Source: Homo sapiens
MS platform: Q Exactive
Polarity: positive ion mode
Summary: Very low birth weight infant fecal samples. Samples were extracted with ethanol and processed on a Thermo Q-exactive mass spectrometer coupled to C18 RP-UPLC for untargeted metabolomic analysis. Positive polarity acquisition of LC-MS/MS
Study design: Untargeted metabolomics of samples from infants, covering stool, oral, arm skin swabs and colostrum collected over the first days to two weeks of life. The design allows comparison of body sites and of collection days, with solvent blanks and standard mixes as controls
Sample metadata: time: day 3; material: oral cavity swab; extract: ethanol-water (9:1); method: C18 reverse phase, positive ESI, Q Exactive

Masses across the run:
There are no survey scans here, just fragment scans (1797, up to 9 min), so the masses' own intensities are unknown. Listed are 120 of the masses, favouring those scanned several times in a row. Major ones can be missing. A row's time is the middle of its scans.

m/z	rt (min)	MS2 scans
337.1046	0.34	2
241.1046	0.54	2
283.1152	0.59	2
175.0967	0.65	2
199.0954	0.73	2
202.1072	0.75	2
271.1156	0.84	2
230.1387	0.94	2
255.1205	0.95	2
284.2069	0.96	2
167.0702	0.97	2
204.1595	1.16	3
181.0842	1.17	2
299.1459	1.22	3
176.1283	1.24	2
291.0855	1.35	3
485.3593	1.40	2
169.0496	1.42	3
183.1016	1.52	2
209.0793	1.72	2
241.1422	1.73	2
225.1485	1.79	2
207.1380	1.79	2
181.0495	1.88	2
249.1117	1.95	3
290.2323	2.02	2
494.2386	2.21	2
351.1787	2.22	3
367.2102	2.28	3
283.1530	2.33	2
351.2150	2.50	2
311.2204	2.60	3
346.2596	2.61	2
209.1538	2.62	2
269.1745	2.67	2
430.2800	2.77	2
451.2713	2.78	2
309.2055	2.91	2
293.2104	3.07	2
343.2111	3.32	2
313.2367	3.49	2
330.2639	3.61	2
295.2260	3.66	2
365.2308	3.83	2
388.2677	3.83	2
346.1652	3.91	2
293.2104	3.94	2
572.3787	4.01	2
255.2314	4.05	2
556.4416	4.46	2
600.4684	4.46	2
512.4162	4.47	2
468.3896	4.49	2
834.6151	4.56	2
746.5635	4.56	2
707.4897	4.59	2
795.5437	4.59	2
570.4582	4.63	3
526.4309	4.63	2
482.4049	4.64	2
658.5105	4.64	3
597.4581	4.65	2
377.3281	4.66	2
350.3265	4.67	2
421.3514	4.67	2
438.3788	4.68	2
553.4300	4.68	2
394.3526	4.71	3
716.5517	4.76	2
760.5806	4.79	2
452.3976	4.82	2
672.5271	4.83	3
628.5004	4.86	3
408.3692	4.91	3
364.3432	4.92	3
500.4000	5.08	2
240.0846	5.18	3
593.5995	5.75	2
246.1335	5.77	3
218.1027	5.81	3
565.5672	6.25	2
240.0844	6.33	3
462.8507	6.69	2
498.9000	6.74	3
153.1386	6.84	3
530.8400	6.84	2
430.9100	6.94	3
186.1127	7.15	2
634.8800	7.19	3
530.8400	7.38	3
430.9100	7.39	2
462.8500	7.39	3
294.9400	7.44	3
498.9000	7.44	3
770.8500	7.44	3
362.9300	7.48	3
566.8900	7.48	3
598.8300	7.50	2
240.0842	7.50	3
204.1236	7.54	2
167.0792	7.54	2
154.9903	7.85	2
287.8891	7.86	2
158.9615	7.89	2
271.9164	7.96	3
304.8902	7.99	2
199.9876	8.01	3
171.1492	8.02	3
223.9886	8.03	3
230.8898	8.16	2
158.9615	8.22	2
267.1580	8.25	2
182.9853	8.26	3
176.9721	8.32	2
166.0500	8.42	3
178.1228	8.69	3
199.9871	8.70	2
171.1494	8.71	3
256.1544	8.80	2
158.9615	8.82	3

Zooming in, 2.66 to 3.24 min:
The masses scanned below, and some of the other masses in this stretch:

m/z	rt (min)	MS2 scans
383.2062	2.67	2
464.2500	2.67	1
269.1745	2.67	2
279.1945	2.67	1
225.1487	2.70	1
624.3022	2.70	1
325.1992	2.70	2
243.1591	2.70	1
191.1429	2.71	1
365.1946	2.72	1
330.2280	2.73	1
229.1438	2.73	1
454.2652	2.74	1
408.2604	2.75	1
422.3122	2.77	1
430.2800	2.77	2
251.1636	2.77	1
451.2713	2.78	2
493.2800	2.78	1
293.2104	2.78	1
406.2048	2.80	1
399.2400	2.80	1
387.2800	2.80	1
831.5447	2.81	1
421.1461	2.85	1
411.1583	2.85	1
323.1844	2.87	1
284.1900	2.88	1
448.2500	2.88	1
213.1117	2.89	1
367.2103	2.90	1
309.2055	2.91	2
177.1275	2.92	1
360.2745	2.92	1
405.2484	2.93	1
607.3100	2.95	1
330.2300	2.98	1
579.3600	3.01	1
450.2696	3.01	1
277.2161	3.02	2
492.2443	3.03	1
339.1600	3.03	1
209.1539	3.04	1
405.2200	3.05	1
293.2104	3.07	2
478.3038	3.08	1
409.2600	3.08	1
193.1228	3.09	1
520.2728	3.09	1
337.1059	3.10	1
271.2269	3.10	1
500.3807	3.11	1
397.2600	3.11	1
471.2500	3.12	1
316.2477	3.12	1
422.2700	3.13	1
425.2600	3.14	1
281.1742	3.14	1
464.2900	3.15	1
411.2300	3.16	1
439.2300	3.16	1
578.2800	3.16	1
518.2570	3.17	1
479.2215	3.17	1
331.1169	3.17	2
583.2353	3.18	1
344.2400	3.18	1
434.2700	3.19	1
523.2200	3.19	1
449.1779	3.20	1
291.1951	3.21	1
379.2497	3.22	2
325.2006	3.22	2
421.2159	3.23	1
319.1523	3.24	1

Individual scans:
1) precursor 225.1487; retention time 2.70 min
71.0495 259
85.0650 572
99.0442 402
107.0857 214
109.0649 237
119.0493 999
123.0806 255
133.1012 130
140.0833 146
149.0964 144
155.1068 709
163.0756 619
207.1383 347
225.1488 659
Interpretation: Assigned ions: 207.1383 C13H19O2+, 163.0756 C10H11O2+, 155.1068 C9H15O2+, 119.0493 C8H7O+, 99.0442 C5H7O2+, 85.0650 C5H9O+. The ion is C13H21O3+.

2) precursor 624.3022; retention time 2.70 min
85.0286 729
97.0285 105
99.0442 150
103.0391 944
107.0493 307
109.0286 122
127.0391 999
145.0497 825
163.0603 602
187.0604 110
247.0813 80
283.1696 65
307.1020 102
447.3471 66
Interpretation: Likely formula C31H42O12 ([M+NH4]+, ion C31H46NO12+). Class: Saccharolipids.
Chance of each structure for C31H42O12 [M+NH4]+: CC(O)(CC(=O)O)CC(=O)OCC1OC(OC(CCCCc2ccc(O)cc2)CCc2ccc(O)cc2)C(O)C(O)C1O (in silico), p=0.15; other, p=0.85

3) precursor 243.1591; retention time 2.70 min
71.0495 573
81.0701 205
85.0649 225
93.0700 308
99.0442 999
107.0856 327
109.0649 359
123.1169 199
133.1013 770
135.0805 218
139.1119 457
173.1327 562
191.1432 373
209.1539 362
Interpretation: Assigned product ions: 133.1013 C10H13+, 99.0442 C5H7O2+. Likely formula C13H22O4 ([M+H]+, ion C13H23O4+).

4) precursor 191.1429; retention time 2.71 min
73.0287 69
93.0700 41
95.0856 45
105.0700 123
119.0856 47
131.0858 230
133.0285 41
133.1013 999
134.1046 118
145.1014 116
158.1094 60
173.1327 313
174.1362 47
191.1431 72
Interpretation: Fragment formulas: 173.1327 C13H17+, 133.1013 C10H13+, 131.0858 C10H11+. The ion is C13H19O+.

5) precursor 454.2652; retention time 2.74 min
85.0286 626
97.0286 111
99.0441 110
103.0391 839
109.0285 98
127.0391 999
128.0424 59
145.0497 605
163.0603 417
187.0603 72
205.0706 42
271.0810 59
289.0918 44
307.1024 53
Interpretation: Peaks explained: 163.0603 C6H11O5+, 145.0497 C6H9O4+, 127.0391 C6H7O3+, 103.0391 C4H7O3+, 97.0286 C5H5O2+, 85.0286 C4H5O2+. Likely formula C20H36O10 ([M+NH4]+, ion C20H40NO10+). Class: Saccharolipids.
Chance of each structure for C20H36O10 [M+NH4]+: CCCCCC(CC)OC1OC(COC(=O)CC(C)(O)CC(=O)O)C(O)C(O)C1O, p=0.16; CCCCCCCCOC1OC(COC(=O)CC(C)(O)CC(=O)O)C(O)C(O)C1O (in silico), p=0.03; other, p=0.81

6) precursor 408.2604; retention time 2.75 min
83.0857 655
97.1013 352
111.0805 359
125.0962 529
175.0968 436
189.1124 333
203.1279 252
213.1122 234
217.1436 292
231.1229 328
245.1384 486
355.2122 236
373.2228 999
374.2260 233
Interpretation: Assigned ions: 373.2228 C19H33O7+, 83.0857 C6H11+. Likely formula C19H34O8 ([M+NH4]+, ion C19H38NO8+).

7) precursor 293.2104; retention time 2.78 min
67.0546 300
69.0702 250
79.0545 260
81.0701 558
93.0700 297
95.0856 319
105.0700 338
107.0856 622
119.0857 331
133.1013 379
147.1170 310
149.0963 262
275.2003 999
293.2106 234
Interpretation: Fragments: 275.2003 C18H27O2+, 107.0856 C8H11+. The ion is C18H29O3+. Class: Fatty Acyls.

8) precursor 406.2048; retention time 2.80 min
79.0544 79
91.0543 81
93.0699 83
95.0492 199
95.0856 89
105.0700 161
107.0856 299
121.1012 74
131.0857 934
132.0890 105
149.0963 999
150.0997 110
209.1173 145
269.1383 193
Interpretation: Likely formula C18H28O9 ([M+NH4]+, ion C18H32NO9+).
Chance of each structure for C18H28O9 [M+NH4]+: CC(=O)OCC(OC(C)=O)C1(C)CCC(C(C)(COC(C)=O)OC(C)=O)O1, p=0.11; other, p=0.89

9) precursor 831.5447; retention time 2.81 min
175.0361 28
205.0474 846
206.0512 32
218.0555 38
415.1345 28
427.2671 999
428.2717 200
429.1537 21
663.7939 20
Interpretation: Best ion formula, uncertain: C42H80NaO14+. This ion alone may not settle the call.

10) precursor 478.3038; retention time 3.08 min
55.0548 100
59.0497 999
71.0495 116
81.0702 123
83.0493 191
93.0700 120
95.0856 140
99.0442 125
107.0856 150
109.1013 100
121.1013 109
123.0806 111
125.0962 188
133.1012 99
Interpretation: Fragment formulas: 125.0962 C8H13O+, 107.0856 C8H11+, 99.0442 C5H7O2+, 95.0856 C7H11+, 83.0493 C5H7O+, 59.0497 C3H7O+. Likely formula C23H40O9 ([M+NH4]+, ion C23H44NO9+).

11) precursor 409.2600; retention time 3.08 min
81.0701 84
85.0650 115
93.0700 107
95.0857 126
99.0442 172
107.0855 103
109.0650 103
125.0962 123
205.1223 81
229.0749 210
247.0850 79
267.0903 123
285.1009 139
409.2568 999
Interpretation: Best ion formula, uncertain: C23H37O6+. This spectrum alone may not be enough to confirm it.

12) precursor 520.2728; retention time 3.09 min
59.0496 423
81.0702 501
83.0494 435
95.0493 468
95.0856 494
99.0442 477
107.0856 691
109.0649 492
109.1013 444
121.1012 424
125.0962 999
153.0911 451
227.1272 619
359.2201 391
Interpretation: Formula candidates: C28H42NO6S+, score 0.43; C24H42NO11+, score 0.19. Small ions: 125.0962 C8H13O+, 109.0649 C7H9O+, 107.0856 C8H11+, 95.0856 C7H11+, 81.0702 C6H9+.

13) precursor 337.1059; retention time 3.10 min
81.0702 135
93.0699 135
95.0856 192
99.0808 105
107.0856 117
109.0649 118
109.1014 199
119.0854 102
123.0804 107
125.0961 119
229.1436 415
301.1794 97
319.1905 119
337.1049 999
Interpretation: Best ion formula, uncertain: C15H22KO6+. A better scan would help confirm this.

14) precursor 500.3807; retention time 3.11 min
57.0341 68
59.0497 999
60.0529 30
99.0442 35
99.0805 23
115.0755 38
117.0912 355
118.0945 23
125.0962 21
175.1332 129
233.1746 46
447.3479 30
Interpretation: Assigned ions: 233.1746 C12H25O4+, 175.1332 C9H19O3+, 117.0912 C6H13O2+, 59.0497 C3H7O+, 57.0341 C3H5O+. Tentatively PPG (8), CC(O)COC(C)COC(C)COC(C)COC(C)COC(C)COC(C)COC(C)CO (C24H50O9, [M+NH4]+).
Chance of each structure for C24H50O9 [M+NH4]+: PPG (8), CC(O)COC(C)COC(C)COC(C)COC(C)COC(C)COC(C)COC(C)CO, p=0.58; CC(O)COC(C)COC(C)COC(C)COCC(C)OCC(C)OCC(C)OCC(C)O, p=0.08; other, p=0.34

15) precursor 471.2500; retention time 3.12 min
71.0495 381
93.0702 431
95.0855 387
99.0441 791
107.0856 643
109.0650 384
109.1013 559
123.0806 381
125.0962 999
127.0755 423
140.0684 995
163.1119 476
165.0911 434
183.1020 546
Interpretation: Small ions: 163.1119 C11H15O+, 125.0962 C8H13O+, 109.1013 C8H13+, 107.0856 C8H11+, 99.0441 C5H7O2+.

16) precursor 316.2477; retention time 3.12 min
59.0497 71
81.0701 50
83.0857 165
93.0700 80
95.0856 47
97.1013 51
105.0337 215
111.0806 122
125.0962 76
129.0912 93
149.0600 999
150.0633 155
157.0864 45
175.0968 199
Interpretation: The ion is C17H34NO4+. A better scan would help confirm this.

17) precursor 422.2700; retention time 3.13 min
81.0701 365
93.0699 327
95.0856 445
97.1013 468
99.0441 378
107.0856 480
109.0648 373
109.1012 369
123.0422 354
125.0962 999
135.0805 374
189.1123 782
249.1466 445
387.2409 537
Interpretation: Small ions: 125.0962 C8H13O+, 107.0856 C8H11+, 99.0441 C5H7O2+, 97.1013 C7H13+, 95.0856 C7H11+.

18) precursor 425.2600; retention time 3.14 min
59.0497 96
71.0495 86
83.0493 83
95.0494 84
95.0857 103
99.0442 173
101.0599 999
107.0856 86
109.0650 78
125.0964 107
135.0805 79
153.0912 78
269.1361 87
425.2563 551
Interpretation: Formula candidates: C27H38O2P+, score 0.09. Small ions: 125.0964 C8H13O+, 101.0599 C5H9O2+, 99.0442 C5H7O2+, 95.0857 C7H11+, 59.0497 C3H7O+.

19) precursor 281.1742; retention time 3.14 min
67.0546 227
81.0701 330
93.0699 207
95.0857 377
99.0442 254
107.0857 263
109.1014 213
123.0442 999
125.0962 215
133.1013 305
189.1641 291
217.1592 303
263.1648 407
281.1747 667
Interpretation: The ion is C16H25O4+. A better scan would help confirm this.

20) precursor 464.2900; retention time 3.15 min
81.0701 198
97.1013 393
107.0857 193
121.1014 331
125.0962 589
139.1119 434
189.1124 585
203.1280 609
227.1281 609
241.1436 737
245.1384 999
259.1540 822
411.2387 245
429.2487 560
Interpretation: Small ions: 139.1119 C9H15O+, 125.0962 C8H13O+, 121.1014 C9H13+, 97.1013 C7H13+, 81.0701 C6H9+.

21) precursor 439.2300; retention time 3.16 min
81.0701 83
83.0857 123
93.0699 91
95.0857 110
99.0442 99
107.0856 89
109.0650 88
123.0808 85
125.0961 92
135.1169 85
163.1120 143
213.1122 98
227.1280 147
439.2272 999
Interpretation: Formula candidates: C21H36NaO8+, score 0.24. Small ions: 163.1120 C11H15O+, 125.0961 C8H13O+, 99.0442 C5H7O2+, 95.0857 C7H11+, 83.0857 C6H11+.

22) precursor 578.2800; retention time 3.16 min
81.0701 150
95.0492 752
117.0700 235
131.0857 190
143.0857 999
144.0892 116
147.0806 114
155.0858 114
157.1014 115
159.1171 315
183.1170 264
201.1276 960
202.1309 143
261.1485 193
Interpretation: Likely formula C26H40O13 ([M+NH4]+, ion C26H44NO13+).

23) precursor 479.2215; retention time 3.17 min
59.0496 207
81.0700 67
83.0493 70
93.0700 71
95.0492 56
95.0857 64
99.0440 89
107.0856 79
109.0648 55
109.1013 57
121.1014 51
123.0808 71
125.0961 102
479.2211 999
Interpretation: Formula candidates: C32H31O4+, score 0.68. Under C32H31O4+: assigned ions: 125.0961 C8H13O+, 123.0808 C8H11O+, 107.0856 C8H11+, 99.0440 C5H7O2+, 93.0700 C7H9+, 59.0496 C3H7O+.

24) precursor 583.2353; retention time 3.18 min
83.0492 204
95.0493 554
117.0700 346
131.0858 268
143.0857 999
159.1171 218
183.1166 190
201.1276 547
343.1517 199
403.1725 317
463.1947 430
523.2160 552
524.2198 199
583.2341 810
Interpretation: Appears at about the same time as scan 22, and together they fit one molecule, C26H40O13, as [M+NH4]+ there and [M+Na]+ here. So this ion is probably C26H40NaO13+.

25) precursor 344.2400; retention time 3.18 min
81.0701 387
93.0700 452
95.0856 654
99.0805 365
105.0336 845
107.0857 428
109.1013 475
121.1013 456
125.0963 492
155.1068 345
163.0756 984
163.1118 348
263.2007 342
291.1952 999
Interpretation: Small ions: 125.0963 C8H13O+, 121.1013 C9H13+, 109.1013 C8H13+, 95.0856 C7H11+, 93.0700 C7H9+.

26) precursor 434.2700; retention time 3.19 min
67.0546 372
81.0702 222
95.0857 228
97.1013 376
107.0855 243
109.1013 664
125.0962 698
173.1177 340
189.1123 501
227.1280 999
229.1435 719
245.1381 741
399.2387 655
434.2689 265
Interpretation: Small ions: 173.1177 C9H17O3+, 125.0962 C8H13O+, 109.1013 C8H13+, 97.1013 C7H13+, 67.0546 C5H7+.

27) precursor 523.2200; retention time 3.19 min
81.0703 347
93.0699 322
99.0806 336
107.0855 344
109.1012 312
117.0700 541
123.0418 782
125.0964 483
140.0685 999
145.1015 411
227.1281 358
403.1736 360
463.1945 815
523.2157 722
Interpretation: Small ions: 145.1015 C11H13+, 125.0964 C8H13O+, 117.0700 C9H9+, 107.0855 C8H11+, 81.0703 C6H9+.

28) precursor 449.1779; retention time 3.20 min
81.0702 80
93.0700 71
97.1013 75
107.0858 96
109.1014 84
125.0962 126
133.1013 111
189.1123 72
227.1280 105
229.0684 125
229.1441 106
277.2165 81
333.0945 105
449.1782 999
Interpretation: Likely formula C21H30O9 ([M+Na]+, ion C21H30NaO9+). This ion alone may not settle the call.

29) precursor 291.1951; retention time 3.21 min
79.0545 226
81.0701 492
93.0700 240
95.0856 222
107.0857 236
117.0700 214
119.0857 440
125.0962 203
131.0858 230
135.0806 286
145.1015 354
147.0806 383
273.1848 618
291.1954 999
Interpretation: Fragments: 273.1848 C18H25O2+, 147.0806 C10H11O+, 145.1015 C11H13+, 135.0806 C9H11O+, 119.0857 C9H11+, 81.0701 C6H9+. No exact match. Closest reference: FA 18:2;O3 ([M+H-2H2O]+ 293.2111), shifted by -2.0157 (-H2). Ion formula C18H27O3+. The link is tentative.

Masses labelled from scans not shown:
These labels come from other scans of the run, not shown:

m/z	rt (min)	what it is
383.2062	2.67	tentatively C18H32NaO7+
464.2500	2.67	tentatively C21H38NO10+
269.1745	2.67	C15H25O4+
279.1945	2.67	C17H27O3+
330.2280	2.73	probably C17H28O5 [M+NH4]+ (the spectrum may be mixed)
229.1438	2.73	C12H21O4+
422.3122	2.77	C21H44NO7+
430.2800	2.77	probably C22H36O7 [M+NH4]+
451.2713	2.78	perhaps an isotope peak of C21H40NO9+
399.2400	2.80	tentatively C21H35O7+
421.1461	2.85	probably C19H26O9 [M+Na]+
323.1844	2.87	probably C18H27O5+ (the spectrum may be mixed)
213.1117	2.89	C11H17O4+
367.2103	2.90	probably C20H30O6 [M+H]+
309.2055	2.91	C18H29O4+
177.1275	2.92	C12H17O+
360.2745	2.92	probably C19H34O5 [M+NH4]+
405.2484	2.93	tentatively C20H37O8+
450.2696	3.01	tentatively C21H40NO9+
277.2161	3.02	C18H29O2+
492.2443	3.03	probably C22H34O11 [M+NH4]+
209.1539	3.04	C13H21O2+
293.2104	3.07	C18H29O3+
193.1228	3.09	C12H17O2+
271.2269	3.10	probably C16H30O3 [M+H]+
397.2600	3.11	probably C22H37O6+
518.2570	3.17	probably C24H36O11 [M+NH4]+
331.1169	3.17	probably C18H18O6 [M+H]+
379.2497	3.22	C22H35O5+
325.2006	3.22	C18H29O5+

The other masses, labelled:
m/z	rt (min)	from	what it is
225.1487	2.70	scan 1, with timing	probably [M+H-H2O]+ of the molecule that gives 243.1591 (C13H22O4)
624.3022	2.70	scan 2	probably C31H42O12 [M+NH4]+
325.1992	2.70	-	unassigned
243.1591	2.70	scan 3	probably C13H22O4 [M+H]+
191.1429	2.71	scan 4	C13H19O+
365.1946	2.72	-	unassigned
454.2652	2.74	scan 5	probably C20H36O10 [M+NH4]+
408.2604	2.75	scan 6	probably C19H34O8 [M+NH4]+
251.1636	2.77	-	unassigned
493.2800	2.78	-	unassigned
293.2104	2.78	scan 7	C18H29O3+
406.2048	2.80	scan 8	probably C18H28O9 [M+NH4]+
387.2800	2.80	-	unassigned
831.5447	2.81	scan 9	tentatively C42H80NaO14+
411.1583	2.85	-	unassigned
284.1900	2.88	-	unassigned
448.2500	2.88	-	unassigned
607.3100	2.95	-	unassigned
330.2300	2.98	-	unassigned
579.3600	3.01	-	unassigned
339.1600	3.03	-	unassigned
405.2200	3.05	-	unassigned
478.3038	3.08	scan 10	probably C23H40O9 [M+NH4]+
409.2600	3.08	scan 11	tentatively C23H37O6+
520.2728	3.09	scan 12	unassigned
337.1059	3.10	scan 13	tentatively C15H22KO6+
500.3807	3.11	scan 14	tentatively PPG (8), C24H50O9 [M+NH4]+, usually a lab contaminant
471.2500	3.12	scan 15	unassigned
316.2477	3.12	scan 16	probably C17H34NO4+
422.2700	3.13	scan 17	unassigned
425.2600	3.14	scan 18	unassigned
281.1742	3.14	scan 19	probably C16H25O4+
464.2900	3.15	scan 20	unassigned
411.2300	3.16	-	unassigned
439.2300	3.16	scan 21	unassigned
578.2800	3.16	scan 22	probably C26H40O13 [M+NH4]+
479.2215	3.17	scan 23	unassigned
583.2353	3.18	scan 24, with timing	probably [M+Na]+ of the molecule that gives 578.2800 (C26H40O13)
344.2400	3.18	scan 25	unassigned
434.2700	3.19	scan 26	unassigned
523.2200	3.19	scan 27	unassigned
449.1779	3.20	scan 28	probably C21H30O9 [M+Na]+
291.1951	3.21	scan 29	C18H27O3+
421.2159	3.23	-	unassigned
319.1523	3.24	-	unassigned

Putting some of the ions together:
- At 2.70 min, 2 masses probably come from one molecule, C13H22O4: 243.1591 [M+H]+ and 225.1487 [M+H-H2O]+.
- At 3.16 min, 2 masses probably come from one molecule, C26H40O13: 578.2800 [M+NH4]+ and 583.2353 [M+Na]+.